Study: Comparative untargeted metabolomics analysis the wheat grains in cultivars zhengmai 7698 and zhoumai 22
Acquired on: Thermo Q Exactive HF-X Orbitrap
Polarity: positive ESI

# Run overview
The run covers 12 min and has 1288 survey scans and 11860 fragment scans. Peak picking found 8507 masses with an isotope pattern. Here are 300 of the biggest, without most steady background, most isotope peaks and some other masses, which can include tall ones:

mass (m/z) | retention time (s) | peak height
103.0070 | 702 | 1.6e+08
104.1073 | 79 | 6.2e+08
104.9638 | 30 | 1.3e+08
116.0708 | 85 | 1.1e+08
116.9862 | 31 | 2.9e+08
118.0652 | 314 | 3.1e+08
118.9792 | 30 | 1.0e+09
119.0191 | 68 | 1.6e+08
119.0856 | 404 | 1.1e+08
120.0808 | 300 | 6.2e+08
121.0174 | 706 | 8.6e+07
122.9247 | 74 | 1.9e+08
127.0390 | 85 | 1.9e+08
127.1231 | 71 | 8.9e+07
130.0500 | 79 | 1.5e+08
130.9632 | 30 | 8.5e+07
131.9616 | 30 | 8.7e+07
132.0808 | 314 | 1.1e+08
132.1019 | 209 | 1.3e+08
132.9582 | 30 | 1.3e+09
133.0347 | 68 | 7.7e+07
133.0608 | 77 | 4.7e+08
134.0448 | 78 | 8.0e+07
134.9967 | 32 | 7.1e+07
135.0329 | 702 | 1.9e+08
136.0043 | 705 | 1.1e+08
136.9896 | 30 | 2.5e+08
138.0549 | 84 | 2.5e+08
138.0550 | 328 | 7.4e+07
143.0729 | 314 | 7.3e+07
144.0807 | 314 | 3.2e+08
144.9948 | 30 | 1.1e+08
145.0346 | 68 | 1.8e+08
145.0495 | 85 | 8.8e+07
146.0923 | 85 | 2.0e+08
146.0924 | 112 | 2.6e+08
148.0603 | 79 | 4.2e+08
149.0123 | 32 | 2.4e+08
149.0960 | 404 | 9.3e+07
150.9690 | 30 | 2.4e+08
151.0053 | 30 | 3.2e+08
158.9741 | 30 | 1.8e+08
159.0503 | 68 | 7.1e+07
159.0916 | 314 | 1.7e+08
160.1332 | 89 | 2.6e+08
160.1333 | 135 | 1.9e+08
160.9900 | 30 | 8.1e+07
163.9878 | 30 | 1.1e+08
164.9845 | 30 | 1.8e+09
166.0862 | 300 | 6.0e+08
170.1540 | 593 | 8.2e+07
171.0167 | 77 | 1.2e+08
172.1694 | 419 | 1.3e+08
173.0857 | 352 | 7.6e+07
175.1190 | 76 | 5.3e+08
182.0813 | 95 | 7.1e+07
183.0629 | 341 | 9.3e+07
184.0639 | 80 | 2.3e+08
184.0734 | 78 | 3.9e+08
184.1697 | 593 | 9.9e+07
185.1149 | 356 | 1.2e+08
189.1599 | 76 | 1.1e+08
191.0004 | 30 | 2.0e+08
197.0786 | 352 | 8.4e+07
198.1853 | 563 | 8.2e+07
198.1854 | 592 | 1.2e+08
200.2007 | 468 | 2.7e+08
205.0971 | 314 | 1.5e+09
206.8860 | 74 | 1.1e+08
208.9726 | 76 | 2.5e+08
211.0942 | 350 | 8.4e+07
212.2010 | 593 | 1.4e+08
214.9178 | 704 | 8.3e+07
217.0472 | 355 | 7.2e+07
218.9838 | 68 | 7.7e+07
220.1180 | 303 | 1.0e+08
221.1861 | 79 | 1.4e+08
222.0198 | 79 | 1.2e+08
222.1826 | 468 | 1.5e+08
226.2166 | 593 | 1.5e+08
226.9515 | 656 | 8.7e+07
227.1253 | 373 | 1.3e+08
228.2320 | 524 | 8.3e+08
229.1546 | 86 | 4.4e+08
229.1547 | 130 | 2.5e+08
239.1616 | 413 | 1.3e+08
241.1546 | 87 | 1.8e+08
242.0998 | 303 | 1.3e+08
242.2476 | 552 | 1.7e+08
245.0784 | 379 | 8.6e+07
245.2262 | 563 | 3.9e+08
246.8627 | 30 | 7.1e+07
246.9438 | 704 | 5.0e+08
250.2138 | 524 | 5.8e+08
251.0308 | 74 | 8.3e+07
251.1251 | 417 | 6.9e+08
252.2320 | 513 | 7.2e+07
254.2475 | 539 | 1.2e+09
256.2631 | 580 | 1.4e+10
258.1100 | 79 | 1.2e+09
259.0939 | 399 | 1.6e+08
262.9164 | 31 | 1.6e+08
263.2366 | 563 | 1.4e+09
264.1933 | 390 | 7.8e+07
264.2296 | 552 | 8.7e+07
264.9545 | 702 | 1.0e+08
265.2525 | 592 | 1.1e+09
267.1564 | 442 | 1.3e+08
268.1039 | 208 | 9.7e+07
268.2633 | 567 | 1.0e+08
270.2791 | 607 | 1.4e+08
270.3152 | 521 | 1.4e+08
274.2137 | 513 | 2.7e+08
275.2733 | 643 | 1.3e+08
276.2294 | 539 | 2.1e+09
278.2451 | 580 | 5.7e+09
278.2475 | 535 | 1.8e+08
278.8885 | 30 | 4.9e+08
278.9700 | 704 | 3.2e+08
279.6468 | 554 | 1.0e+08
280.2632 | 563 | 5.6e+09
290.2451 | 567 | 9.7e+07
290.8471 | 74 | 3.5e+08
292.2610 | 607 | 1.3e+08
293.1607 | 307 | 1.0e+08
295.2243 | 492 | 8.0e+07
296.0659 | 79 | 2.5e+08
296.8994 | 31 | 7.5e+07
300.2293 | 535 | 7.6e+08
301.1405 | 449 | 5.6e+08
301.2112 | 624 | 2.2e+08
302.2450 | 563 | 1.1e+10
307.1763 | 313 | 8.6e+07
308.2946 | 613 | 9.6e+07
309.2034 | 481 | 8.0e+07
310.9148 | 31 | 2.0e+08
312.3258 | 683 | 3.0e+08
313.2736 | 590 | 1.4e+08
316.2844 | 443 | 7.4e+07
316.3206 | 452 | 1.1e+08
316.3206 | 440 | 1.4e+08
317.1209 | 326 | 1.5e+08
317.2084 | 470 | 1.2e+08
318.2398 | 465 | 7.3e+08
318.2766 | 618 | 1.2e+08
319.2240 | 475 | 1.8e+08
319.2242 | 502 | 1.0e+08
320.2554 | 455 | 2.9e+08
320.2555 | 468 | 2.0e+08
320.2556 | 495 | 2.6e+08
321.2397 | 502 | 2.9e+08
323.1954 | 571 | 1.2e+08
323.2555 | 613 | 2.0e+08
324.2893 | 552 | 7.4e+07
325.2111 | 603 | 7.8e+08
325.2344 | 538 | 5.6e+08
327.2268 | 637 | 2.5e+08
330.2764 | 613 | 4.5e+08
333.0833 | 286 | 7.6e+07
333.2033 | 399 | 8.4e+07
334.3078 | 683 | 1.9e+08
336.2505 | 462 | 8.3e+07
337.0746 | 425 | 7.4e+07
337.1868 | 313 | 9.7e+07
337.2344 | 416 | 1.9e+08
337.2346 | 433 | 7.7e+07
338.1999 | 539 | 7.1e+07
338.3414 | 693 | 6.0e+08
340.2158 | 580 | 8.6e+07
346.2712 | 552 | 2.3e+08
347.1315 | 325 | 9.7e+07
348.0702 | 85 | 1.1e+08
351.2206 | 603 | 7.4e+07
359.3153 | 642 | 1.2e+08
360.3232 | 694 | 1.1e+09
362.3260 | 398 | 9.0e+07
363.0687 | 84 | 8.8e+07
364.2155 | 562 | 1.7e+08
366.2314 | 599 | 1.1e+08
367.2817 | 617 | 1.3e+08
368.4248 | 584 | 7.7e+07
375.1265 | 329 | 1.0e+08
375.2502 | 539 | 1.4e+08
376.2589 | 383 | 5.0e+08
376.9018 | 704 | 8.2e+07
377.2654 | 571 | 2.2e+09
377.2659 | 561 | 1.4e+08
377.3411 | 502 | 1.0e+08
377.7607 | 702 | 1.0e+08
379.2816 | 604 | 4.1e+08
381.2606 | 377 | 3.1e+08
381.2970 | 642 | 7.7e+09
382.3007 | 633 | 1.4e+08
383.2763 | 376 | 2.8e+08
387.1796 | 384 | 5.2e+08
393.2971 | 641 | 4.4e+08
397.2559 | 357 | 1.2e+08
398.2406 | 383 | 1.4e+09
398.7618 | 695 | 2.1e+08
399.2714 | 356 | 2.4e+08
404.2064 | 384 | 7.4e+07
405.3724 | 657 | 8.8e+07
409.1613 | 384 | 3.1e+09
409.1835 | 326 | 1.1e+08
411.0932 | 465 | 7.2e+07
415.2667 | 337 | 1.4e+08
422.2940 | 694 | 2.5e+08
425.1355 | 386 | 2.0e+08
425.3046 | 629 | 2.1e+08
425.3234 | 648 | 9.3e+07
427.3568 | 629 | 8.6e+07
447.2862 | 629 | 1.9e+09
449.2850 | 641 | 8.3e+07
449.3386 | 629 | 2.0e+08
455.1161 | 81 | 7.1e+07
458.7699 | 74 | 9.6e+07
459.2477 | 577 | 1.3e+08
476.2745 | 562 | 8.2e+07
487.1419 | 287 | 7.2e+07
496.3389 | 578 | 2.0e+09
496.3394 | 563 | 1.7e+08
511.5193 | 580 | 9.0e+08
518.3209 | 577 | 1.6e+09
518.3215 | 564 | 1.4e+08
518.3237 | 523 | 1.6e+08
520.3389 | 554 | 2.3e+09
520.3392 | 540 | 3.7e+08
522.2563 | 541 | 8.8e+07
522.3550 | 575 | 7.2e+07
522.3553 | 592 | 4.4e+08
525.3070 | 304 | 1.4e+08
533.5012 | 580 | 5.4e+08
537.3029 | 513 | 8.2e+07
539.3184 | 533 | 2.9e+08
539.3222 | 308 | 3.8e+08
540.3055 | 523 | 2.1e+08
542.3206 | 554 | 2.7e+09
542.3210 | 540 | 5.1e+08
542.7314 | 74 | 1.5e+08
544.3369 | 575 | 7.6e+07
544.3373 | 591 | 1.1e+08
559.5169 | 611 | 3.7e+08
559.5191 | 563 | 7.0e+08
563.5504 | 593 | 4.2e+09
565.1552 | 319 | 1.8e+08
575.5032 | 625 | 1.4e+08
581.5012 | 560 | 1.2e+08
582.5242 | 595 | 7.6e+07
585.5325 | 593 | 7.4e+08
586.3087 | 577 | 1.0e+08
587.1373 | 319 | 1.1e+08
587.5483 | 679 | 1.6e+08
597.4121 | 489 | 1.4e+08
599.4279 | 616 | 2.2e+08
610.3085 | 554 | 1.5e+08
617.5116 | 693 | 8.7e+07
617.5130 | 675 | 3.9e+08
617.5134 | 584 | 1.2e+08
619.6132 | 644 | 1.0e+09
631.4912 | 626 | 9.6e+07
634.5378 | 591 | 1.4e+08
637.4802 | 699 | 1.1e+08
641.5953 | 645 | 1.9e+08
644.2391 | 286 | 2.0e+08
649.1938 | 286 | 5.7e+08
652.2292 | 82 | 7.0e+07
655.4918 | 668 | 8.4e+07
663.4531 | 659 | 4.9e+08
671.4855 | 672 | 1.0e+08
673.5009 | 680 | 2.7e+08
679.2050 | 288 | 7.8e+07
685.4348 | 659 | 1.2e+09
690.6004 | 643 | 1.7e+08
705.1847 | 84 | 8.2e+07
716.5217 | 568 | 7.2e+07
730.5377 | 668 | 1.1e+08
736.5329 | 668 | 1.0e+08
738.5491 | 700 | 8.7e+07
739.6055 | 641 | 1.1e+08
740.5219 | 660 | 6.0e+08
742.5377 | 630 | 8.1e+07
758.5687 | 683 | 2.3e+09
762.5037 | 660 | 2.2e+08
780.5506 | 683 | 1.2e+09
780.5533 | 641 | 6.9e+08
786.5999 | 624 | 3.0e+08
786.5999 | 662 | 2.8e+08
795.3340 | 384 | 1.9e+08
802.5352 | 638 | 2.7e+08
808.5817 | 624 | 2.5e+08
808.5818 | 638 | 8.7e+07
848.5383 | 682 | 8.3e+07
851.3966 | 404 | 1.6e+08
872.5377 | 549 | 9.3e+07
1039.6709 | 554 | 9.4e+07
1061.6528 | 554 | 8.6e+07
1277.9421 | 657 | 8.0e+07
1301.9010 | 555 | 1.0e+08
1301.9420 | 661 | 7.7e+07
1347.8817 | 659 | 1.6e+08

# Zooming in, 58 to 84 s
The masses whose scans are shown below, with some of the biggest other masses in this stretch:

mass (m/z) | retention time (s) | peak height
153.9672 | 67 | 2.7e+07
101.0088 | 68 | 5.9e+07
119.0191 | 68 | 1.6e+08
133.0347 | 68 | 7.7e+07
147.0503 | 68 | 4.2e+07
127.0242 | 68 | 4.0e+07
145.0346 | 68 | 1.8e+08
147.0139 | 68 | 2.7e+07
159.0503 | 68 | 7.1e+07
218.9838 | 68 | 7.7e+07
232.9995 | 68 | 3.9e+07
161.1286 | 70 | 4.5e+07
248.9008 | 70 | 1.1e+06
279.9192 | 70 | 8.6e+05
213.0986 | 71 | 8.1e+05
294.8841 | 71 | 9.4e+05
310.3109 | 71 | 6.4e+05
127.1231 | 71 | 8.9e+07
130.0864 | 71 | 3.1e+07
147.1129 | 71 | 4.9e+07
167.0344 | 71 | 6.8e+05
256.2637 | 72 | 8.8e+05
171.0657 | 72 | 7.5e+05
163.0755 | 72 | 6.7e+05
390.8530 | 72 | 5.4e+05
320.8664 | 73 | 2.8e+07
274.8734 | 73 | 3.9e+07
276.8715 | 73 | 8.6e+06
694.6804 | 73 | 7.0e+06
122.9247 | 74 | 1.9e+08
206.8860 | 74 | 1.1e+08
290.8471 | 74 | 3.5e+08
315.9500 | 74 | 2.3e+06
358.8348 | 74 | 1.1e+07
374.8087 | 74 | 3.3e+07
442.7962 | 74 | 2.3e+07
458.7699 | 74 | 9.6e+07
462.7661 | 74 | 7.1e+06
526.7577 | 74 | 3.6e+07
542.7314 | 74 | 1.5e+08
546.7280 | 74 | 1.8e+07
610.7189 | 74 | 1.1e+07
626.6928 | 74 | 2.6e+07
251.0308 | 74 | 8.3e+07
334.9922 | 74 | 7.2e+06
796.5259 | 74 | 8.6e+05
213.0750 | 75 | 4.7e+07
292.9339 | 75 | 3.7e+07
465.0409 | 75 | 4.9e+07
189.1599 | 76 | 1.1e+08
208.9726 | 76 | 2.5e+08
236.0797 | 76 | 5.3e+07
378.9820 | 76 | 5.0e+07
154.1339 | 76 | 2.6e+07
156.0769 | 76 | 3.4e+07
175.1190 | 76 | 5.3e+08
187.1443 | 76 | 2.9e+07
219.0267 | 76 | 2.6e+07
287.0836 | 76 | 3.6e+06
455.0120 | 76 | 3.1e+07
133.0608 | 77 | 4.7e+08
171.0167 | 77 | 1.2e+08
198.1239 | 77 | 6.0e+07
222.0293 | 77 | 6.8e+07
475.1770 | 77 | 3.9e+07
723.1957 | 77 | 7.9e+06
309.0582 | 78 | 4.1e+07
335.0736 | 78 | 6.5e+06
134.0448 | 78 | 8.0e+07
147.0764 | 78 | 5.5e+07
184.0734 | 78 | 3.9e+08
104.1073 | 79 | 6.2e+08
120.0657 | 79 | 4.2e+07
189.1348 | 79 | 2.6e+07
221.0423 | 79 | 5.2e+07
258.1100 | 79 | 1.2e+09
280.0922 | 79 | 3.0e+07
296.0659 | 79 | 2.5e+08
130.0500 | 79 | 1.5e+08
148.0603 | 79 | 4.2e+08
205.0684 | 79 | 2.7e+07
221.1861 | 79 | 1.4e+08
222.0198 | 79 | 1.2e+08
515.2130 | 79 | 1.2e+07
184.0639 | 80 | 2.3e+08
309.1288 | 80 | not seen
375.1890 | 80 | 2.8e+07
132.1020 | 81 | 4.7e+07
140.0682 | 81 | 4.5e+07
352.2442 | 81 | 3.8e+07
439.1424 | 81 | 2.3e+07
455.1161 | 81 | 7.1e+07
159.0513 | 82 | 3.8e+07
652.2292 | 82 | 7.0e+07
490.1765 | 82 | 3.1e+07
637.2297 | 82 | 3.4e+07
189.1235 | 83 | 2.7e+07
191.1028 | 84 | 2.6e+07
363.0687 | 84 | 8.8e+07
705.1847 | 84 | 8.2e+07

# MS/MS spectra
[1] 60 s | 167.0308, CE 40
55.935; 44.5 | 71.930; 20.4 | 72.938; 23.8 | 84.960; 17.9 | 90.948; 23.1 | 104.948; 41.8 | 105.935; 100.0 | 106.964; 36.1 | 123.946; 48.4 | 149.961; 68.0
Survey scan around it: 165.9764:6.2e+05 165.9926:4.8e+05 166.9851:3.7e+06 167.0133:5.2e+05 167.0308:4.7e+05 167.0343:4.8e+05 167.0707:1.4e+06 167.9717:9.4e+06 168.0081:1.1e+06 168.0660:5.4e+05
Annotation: Likely inorganic or metal-containing ion. The spectrum may be mixed.

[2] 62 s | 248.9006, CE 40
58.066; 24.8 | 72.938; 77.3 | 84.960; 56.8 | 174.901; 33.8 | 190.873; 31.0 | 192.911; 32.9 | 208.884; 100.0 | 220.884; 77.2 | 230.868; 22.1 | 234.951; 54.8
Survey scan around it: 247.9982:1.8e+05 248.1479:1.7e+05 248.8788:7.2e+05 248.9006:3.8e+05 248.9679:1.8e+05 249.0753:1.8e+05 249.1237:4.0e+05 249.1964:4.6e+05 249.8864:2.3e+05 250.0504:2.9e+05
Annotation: Likely inorganic or metal-containing ion. The spectrum may be mixed.

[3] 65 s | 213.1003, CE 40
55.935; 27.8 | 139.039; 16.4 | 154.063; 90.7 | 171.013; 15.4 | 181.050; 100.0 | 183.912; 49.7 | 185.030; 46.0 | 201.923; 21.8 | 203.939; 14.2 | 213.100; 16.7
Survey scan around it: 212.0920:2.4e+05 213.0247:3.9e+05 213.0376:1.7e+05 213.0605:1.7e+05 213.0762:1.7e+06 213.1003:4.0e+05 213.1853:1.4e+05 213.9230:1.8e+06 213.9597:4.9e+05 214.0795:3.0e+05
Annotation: Small ions: 139.039 C7H7O3+. The spectrum may be mixed.

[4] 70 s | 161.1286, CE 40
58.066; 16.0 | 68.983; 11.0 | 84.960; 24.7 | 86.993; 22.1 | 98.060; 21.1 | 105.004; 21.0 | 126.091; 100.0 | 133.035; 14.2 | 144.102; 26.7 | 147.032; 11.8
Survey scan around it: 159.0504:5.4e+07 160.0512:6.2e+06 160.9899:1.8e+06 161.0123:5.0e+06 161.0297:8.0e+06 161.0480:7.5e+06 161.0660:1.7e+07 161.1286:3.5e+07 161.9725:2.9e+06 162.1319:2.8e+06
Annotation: The ion is C7H17N2O2+.
Peak assignments:
  58.066 C3H8N+
  98.060 C5H8NO+
  126.091 C7H12NO+ (loss of H2O + NH3)
  144.102 C7H14NO2+ (loss of NH3)

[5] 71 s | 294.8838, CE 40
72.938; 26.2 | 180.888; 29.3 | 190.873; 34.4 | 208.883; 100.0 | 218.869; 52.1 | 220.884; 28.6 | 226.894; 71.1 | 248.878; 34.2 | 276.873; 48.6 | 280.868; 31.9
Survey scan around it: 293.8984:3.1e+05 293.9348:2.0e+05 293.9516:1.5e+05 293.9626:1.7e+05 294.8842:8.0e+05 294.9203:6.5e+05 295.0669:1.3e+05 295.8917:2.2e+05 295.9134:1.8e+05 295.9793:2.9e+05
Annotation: Likely inorganic or metal-containing ion.

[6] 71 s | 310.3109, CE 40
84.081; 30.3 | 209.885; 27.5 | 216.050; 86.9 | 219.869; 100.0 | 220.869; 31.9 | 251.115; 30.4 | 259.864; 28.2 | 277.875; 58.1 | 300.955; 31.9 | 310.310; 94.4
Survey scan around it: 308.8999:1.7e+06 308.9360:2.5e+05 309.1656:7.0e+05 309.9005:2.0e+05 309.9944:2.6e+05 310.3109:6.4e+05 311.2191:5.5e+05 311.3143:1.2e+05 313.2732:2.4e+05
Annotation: Best ion formula, uncertain: C20H40NO+. This spectrum alone may not be enough to confirm it. Much of the strong signal is not assigned to this ion.

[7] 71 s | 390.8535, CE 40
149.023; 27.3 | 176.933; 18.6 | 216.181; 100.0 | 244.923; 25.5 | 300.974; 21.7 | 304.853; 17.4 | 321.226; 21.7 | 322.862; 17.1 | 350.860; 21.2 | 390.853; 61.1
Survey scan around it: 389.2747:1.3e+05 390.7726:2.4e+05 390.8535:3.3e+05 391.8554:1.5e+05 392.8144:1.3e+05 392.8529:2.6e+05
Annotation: Likely inorganic or metal-containing ion.

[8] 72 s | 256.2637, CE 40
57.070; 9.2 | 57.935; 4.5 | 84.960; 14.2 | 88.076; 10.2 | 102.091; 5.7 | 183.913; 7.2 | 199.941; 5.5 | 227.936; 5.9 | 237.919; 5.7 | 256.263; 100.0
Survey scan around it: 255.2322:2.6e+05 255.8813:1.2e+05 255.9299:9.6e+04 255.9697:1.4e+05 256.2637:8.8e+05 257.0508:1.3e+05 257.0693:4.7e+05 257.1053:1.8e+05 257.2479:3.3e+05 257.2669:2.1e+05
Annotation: Best ion formula, uncertain: C16H34NO+. A better scan would help confirm this.

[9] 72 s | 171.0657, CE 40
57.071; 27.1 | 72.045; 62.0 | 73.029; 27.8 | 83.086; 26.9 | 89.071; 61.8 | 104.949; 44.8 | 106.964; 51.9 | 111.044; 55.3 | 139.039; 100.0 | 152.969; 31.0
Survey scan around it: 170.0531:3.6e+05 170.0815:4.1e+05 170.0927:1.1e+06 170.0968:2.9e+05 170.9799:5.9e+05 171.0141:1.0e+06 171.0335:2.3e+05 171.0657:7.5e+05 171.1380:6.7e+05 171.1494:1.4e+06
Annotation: Best ion formula, uncertain: C8H11O4+. This ion alone may not settle the call. The spectrum may be mixed.

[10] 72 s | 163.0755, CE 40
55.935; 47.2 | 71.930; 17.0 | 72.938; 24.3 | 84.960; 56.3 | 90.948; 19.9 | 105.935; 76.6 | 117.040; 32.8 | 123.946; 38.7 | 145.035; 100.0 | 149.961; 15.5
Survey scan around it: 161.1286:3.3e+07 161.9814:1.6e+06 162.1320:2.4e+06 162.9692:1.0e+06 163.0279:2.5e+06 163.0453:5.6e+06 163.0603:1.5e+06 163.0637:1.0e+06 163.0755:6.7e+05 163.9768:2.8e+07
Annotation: Best ion formula, uncertain: C10H11O2+. This spectrum alone may not be enough to confirm it. Much of the strong signal is not assigned to this ion. The spectrum may be mixed.

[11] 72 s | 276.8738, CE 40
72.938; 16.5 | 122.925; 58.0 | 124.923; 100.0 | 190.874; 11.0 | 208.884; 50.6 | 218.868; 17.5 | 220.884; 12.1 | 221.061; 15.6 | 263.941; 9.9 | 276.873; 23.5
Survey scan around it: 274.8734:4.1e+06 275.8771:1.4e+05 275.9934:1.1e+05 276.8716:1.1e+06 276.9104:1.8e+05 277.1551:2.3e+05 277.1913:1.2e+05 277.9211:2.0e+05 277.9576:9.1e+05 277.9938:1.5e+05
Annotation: Likely inorganic or metal-containing ion.

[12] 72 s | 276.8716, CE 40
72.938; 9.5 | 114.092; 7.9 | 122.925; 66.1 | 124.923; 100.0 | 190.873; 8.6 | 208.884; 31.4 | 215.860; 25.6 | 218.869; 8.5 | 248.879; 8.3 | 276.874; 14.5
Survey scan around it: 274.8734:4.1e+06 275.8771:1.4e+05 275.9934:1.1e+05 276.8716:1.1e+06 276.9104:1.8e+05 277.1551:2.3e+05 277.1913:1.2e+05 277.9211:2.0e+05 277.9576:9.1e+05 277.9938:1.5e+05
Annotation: Likely inorganic or metal-containing ion.

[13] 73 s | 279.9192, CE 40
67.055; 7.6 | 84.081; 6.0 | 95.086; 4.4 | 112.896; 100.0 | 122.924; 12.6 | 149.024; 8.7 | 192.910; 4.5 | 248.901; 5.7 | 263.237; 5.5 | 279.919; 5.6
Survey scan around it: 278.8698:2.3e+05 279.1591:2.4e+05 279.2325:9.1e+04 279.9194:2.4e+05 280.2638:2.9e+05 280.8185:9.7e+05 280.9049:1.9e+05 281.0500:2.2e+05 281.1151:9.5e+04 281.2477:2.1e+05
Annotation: Likely inorganic or metal-containing ion. The spectrum may be mixed.

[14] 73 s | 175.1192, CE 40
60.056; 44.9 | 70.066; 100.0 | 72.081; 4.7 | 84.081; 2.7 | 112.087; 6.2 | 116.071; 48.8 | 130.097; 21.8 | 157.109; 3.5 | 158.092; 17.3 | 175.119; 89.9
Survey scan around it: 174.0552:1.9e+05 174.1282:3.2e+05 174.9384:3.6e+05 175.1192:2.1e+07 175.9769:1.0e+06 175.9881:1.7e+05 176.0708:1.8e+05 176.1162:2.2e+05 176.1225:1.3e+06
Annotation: Level 2: Arginine | C6H14N4O2 | [M+H]+ | N=C(N)NCCCC(N)C(=O)O Isomers are not excluded.
Peak assignments:
  70.066 C4H8N+
  72.081 C4H10N+
  112.087 C5H10N3+ (loss of CH5NO2)
  116.071 C5H10NO2+ (loss of CH5N3)
  130.097 C5H12N3O+ (loss of CH3NO)
  157.109 C6H13N4O+ (loss of H2O)
  158.092 C6H12N3O2+ (loss of NH3)
  175.119 C6H15N4O2+ (precursor)

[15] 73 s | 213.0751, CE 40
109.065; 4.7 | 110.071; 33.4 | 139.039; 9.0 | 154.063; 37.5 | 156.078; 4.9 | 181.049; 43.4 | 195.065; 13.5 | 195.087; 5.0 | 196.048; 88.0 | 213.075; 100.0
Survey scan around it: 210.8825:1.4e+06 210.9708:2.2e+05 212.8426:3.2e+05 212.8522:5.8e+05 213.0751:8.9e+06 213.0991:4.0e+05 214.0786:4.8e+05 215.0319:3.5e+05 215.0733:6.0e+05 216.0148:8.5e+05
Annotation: Appears at about the same time as scan 14, and the two masses fit one molecule, C6H14N4O2, as [M+H]+ there and [M+K]+ here. That would make the ion C6H14KN4O2+.
Peak assignments:
  110.071 C5H8N3+
  156.078 C6H10N3O2+
  181.049 C5H10KN4O+ (loss of CH4O)
  195.065 C6H12KN4O+ (loss of H2O)
  196.048 C6H11KN3O2+ (loss of NH3)
  213.075 C6H14KN4O2+ (precursor)

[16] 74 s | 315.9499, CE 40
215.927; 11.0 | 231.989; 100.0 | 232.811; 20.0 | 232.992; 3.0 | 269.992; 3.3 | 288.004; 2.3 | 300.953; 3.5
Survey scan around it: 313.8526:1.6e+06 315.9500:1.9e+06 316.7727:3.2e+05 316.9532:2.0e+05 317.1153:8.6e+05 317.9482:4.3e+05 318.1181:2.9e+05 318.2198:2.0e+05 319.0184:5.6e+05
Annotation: Formula candidates: C11H7ClNO4S2+, score 0.17.

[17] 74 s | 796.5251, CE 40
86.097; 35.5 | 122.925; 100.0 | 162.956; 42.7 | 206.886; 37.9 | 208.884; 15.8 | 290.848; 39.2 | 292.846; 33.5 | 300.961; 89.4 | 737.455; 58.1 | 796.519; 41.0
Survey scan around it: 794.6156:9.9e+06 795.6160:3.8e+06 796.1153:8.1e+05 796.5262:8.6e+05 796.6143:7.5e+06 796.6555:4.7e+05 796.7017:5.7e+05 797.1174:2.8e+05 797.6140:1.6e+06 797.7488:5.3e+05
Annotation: Best ion formula, uncertain: C42H80KNO8P+. This ion alone may not settle the call. Much of the strong signal is not assigned to this ion. The spectrum may be mixed.

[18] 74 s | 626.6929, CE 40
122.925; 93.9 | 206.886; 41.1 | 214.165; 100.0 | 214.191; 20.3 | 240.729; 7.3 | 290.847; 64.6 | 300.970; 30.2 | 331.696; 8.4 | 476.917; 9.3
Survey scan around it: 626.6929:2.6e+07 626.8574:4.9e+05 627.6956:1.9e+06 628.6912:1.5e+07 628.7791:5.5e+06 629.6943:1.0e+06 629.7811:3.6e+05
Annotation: Likely inorganic or metal-containing ion.

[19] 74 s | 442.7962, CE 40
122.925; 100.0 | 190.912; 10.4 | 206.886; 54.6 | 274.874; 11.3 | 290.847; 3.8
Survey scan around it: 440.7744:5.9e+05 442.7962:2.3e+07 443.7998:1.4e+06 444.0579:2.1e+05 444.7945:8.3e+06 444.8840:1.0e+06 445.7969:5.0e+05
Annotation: Likely inorganic or metal-containing ion.

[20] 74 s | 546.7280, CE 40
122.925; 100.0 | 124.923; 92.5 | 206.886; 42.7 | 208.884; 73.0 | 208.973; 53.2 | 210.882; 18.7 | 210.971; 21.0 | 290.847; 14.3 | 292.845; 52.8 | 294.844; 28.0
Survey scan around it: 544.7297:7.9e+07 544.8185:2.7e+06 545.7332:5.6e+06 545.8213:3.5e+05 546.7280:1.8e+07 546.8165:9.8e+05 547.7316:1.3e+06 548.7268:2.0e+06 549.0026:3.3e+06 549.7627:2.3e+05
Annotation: Likely inorganic or metal-containing ion.

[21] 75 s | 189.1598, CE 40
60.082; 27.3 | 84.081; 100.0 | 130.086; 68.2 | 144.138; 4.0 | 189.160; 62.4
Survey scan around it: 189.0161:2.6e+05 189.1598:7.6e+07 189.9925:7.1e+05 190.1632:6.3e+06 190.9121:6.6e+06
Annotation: The ion is C9H21N2O2+. Class: Carboxylic acids and derivatives.
Peak assignments:
  60.082 C3H10N+
  84.081 C5H10N+
  130.086 C6H12NO2+ (loss of C3H9N)
  144.138 C8H18NO+ (loss of CH3NO)
  189.160 C9H21N2O2+ (precursor)

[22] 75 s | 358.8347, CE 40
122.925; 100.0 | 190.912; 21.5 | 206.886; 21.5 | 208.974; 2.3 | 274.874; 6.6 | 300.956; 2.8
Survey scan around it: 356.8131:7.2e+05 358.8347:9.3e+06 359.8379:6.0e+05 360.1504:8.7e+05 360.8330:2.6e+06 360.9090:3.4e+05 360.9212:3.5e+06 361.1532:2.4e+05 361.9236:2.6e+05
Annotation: Likely inorganic or metal-containing ion.

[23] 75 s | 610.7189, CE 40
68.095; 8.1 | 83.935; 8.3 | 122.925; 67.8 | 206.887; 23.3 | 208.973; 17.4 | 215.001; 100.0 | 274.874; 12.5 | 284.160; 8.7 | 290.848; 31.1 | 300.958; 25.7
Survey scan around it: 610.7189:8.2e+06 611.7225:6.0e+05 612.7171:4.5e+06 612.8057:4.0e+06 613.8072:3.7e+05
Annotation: Likely inorganic or metal-containing ion.

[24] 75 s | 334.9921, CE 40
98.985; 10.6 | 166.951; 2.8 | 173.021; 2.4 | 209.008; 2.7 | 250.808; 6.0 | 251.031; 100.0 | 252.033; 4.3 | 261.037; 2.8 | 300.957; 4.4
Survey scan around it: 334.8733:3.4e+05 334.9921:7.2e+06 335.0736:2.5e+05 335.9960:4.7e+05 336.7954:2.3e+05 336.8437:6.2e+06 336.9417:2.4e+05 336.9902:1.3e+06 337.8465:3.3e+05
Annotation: Formula candidates: C11H12ClN2O4S2+, score 0.26.

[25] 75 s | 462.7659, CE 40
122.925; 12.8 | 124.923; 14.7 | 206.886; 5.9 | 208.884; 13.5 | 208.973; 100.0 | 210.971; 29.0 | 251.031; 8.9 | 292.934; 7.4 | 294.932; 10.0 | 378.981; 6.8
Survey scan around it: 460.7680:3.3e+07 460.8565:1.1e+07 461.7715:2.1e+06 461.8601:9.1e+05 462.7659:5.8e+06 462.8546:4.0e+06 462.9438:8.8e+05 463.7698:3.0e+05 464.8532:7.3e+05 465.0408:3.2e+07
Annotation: Likely inorganic or metal-containing ion.

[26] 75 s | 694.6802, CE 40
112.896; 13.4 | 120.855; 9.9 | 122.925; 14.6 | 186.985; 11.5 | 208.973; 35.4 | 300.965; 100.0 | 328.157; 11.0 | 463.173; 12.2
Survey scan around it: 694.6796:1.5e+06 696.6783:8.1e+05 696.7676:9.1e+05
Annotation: Likely inorganic or metal-containing ion.

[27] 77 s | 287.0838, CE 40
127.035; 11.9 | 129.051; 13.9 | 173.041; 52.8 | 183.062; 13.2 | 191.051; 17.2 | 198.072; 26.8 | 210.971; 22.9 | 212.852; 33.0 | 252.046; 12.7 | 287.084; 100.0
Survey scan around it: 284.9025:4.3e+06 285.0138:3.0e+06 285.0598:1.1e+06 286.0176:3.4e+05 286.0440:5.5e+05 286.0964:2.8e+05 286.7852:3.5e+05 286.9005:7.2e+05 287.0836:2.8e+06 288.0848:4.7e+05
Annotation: Losses from the precursor: H2O + NH3 to 252.046.

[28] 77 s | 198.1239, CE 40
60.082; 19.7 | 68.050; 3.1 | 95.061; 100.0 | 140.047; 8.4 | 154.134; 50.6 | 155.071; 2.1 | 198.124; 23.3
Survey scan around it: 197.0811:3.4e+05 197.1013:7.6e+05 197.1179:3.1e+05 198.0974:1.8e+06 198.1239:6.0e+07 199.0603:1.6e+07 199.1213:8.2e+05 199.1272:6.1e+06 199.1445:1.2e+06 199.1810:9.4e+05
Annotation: The ion is C9H16N3O2+. Class: Carboxylic acids and derivatives.
Peak assignments:
  60.082 C3H10N+
  95.061 C5H7N2+
  154.134 C8H16N3+ (loss of CO2)
  198.124 C9H16N3O2+ (precursor)

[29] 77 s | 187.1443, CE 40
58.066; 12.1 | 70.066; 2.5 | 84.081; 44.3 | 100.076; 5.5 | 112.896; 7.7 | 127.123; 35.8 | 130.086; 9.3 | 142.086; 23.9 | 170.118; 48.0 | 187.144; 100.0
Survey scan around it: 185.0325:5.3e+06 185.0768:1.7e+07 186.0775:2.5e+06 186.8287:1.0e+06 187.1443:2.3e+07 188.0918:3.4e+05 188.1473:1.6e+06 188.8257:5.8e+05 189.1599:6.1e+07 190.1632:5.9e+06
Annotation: C9H19N2O2+; most likely C9H18N2O2 as [M+H]+. No structure assigned.
Peak assignments:
  58.066 C3H8N+
  70.066 C4H8N+
  84.081 C5H10N+
  100.076 C5H10NO+ (loss of C4H9NO)
  127.123 C7H15N2+ (loss of C2H4O2)
  130.086 C6H12NO2+ (loss of C3H7N)
  142.086 C7H12NO2+ (loss of C2H7N)
  170.118 C9H16NO2+ (loss of NH3)
  187.144 C9H19N2O2+ (precursor)
Possible structures for C9H18N2O2 [M+H]+ (probability):
  0.44 2-[1-(3-aminopropyl)pyrrolidin-2-yl]acetic acid, NCCCN1CCCC1CC(=O)O
  0.56 something else

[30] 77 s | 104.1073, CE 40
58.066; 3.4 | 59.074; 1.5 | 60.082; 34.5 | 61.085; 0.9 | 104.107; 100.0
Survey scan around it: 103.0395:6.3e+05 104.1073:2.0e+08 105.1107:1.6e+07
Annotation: The ion is C5H14NO+. Class: Organonitrogen compounds. Possibly formed in the source.
Peak assignments:
  58.066 C3H8N+ (loss of C2H6O)
  60.082 C3H10N+ (loss of C2H4O)
  104.107 C5H14NO+ (precursor)

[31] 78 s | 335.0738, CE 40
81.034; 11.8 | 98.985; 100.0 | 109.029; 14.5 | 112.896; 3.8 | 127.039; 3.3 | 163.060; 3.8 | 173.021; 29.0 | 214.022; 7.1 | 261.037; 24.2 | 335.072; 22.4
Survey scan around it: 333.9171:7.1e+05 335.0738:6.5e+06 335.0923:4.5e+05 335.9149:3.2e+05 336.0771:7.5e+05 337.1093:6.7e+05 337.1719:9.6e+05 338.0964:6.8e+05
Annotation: C9H20O11P+; most likely C9H19O11P as [M+H]+. No structure assigned. Class: Glycerophospholipids.
Peak assignments:
  81.034 C5H5O+
  98.985 H4O4P+
  109.029 C6H5O2+
  173.021 C3H10O6P+
  261.037 C6H14O9P+ (loss of C3H6O2)
  335.072 C9H20O11P+ (precursor)
Possible structures for C9H19O11P [M+H]+ (probability):
  0.39 Glycerylphosphoinositol, O=P(O)(OCC(O)CO)OC1C(O)C(O)C(O)C(O)C1O
  0.04 O=P(O)(OCC(O)CO)OC1OC(CO)C(O)C(O)C1O
  0.03 O=P(O)(OC(CO)CO)OC1C(O)C(O)C(O)C(O)C1O (in silico)
  0.54 something else

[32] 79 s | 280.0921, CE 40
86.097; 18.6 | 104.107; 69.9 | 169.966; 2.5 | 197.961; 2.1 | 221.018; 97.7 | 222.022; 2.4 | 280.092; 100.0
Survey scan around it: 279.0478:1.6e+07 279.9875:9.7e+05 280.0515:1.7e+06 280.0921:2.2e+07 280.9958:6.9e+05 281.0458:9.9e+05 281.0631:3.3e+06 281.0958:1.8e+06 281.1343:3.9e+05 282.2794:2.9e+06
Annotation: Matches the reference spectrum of Glycero-3-phosphocholine. Formula C8H20NO6P, ion [M+Na]+, structure C[N+](C)(C)CCOP(=O)([O-])OCC(O)CO. (Lipids and lipid-like molecules > Glycerophospholipids).
Peak assignments:
  86.097 C5H12N+
  104.107 C5H14NO+ choline
  221.018 C5H11NaO6P+ (loss of C3H9N)
  280.092 C8H20NNaO6P+ (precursor)

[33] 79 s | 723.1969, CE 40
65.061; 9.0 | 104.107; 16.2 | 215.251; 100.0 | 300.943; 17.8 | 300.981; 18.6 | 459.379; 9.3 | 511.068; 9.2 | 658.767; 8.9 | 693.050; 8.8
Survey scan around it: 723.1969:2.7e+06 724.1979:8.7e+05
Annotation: Best ion formula, uncertain: C24H44KO22+. This ion alone may not settle the call. Much of the strong signal is not assigned to this ion.

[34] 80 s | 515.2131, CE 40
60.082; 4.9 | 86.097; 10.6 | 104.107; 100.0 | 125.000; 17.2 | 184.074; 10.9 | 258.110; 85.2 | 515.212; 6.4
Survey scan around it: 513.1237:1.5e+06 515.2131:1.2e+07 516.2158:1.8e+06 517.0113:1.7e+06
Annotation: Appears at about the same time as scan 32, and together they fit one molecule, C8H20NO6P, as [M+Na]+ there and [2M+H]+ here. So this ion is probably C16H41N2O12P2+.
Peak assignments:
  60.082 C3H10N+
  86.097 C5H12N+
  104.107 C5H14NO+
  125.000 C2H6O4P+
  184.074 C5H15NO4P+
  258.110 C8H21NO6P+
  515.212 C16H41N2O12P2+ (precursor)

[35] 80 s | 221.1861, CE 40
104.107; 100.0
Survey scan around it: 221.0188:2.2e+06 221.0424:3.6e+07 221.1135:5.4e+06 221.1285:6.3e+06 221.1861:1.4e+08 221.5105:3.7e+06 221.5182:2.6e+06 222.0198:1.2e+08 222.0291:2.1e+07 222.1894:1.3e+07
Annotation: Precursor ion composition C10H25N2O3+; no structure assigned.
Peak assignments:
  104.107 C5H14NO+

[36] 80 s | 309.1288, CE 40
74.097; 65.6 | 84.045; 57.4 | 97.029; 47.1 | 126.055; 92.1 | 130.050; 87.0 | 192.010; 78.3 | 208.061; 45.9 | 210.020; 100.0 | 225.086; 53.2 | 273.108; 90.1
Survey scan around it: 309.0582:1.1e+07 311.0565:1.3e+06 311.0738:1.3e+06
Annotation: The ion is C11H21N2O8+.
Peak assignments:
  74.097 C4H12N+
  84.045 C4H6NO+
  97.029 C5H5O2+
  126.055 C6H8NO2+
  130.050 C5H8NO3+
  208.061 C10H10NO4+
  273.108 C11H17N2O6+ (loss of 2 H2O)
Possible structures for C11H20N2O8 [M+H]+ (probability):
  0.11 Tn Antigen, CC(=O)NC1C(OCC(N)C(=O)O)OC(CO)C(O)C1O
  0.05 CC(=O)NC(C=O)C(OC(=O)C(N)CO)C(O)C(O)CO
  0.05 NC(CCC(=O)NC1C(O)OC(CO)C(O)C1O)C(=O)O (in silico)
  0.79 something else

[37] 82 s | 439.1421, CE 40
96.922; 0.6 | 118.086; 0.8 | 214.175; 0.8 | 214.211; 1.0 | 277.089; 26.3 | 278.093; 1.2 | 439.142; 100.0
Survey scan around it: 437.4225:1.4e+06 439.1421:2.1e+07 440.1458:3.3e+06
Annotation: C15H28NaO13+; most likely C15H28O13 as [M+Na]+. No structure assigned. Class: Glycerolipids.
Peak assignments:
  277.089 C9H18NaO8+
  439.142 C15H28NaO13+ (precursor)

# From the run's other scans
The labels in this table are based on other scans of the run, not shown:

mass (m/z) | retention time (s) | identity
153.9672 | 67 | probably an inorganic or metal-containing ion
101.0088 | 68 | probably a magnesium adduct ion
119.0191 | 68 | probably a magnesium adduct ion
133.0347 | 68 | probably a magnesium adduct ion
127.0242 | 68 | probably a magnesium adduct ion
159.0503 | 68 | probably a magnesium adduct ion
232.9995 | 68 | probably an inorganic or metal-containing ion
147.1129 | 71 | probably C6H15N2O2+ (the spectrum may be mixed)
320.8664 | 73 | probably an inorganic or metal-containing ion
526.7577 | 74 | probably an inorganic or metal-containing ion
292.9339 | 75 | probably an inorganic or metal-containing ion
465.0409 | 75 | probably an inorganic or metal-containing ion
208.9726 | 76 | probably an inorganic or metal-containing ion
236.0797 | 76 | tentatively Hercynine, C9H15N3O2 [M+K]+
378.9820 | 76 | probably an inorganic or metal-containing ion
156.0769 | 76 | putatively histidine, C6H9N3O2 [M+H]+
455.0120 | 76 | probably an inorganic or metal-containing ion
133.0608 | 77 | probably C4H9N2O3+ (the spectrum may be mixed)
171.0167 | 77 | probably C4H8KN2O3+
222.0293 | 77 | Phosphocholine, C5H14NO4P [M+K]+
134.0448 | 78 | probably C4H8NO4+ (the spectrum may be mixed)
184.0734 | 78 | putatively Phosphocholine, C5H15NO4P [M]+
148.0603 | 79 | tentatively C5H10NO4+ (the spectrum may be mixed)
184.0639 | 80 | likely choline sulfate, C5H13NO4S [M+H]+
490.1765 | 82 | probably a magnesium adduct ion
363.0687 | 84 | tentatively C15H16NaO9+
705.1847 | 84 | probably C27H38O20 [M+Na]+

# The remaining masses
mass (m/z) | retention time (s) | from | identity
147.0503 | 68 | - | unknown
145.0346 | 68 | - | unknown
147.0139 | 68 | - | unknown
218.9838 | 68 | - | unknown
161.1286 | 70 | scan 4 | C7H17N2O2+
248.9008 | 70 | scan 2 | probably an inorganic or metal-containing ion
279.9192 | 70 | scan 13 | probably an inorganic or metal-containing ion
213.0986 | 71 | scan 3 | unknown
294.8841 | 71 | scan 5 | probably an inorganic or metal-containing ion
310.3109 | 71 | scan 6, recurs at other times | tentatively C20H40NO+ (the spectrum may be mixed) (perhaps background, or a peak's tail)
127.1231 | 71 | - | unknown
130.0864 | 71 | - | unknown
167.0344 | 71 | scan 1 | probably an inorganic or metal-containing ion
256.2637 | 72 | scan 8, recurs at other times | tentatively C16H34NO+ (perhaps background, or a peak's tail)
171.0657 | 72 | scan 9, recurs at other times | tentatively C8H11O4+ (the spectrum may be mixed) (perhaps background, or a peak's tail)
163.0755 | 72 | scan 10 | tentatively C10H11O2+ (the spectrum may be mixed)
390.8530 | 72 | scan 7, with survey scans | probably an isotope peak of 388.8538
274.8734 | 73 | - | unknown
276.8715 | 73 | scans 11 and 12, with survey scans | probably an isotope peak of 274.8734
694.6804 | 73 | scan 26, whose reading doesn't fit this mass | unknown
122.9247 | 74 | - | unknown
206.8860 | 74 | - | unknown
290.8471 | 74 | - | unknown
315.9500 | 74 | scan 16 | unknown
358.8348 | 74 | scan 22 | probably an inorganic or metal-containing ion
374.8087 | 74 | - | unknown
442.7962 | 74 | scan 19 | probably an inorganic or metal-containing ion
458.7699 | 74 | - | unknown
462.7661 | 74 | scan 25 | probably an inorganic or metal-containing ion
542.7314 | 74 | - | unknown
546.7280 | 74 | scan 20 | probably an inorganic or metal-containing ion
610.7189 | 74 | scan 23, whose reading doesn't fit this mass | unknown
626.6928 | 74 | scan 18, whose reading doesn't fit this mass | unknown
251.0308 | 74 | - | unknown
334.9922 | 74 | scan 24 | unknown
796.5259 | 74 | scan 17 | tentatively C42H80KNO8P+ (the spectrum may be mixed)
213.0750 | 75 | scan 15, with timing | probably [M+K]+ of the molecule that gives 175.1190 (putatively Arginine)
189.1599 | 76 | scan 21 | C9H21N2O2+
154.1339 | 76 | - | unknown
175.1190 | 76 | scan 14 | putatively Arginine, C6H14N4O2 [M+H]+
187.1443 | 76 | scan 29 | probably C9H18N2O2 [M+H]+
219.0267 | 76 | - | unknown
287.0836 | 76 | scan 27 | unknown
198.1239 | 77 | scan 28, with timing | probably [M+H]+ of the molecule that gives 236.0797 (tentatively Hercynine)
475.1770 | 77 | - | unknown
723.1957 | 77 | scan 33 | tentatively C24H44KO22+ (the spectrum may be mixed)
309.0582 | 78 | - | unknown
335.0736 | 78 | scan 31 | probably C9H19O11P [M+H]+
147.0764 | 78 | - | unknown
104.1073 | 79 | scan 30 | C5H14NO+
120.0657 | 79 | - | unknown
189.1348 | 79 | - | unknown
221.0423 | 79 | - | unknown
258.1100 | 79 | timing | probably [M+H]+ of the molecule that gives 280.0922 (putatively Glycero-3-phosphocholine)
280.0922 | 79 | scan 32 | putatively Glycero-3-phosphocholine, C8H20NO6P [M+Na]+
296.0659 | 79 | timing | probably [M+K]+ of the molecule that gives 280.0922 (putatively Glycero-3-phosphocholine)
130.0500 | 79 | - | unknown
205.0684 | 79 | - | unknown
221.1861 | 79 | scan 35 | C10H25N2O3+
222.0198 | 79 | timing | probably [M+K]+ of the molecule that gives 184.0639 (likely choline sulfate)
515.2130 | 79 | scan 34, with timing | probably [2M+H]+ of the molecule that gives 280.0922 (putatively Glycero-3-phosphocholine)
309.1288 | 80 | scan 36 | C11H21N2O8+ (not in the survey scan, so doubtful)
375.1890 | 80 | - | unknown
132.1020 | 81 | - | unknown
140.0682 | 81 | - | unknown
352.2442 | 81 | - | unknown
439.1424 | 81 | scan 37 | probably C15H28O13 [M+Na]+
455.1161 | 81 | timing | probably [M+K]+ of the molecule that gives 439.1424 (C15H28O13)
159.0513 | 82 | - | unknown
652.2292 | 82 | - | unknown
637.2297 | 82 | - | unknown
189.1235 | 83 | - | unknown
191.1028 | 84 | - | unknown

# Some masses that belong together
- At 76 s, 2 masses probably come from one molecule, tentatively Hercynine (C9H15N3O2): 236.0797 [M+K]+ and 198.1239 [M+H]+.
- At 76 s, 2 masses probably come from one molecule, putatively Arginine (C6H14N4O2): 175.1190 [M+H]+ and 213.0750 [M+K]+.
- At 79 s, 4 masses probably come from one molecule, putatively Glycero-3-phosphocholine (C8H20NO6P): 280.0922 [M+Na]+, 258.1100 [M+H]+, 296.0659 [M+K]+ and 515.2130 [2M+H]+.
- At 80 s, 2 masses probably come from one molecule, likely choline sulfate (C5H13NO4S): 184.0639 [M+H]+ and 222.0198 [M+K]+.
- At 81 s, 2 masses probably come from one molecule, C15H28O13: 439.1424 [M+Na]+ and 455.1161 [M+K]+.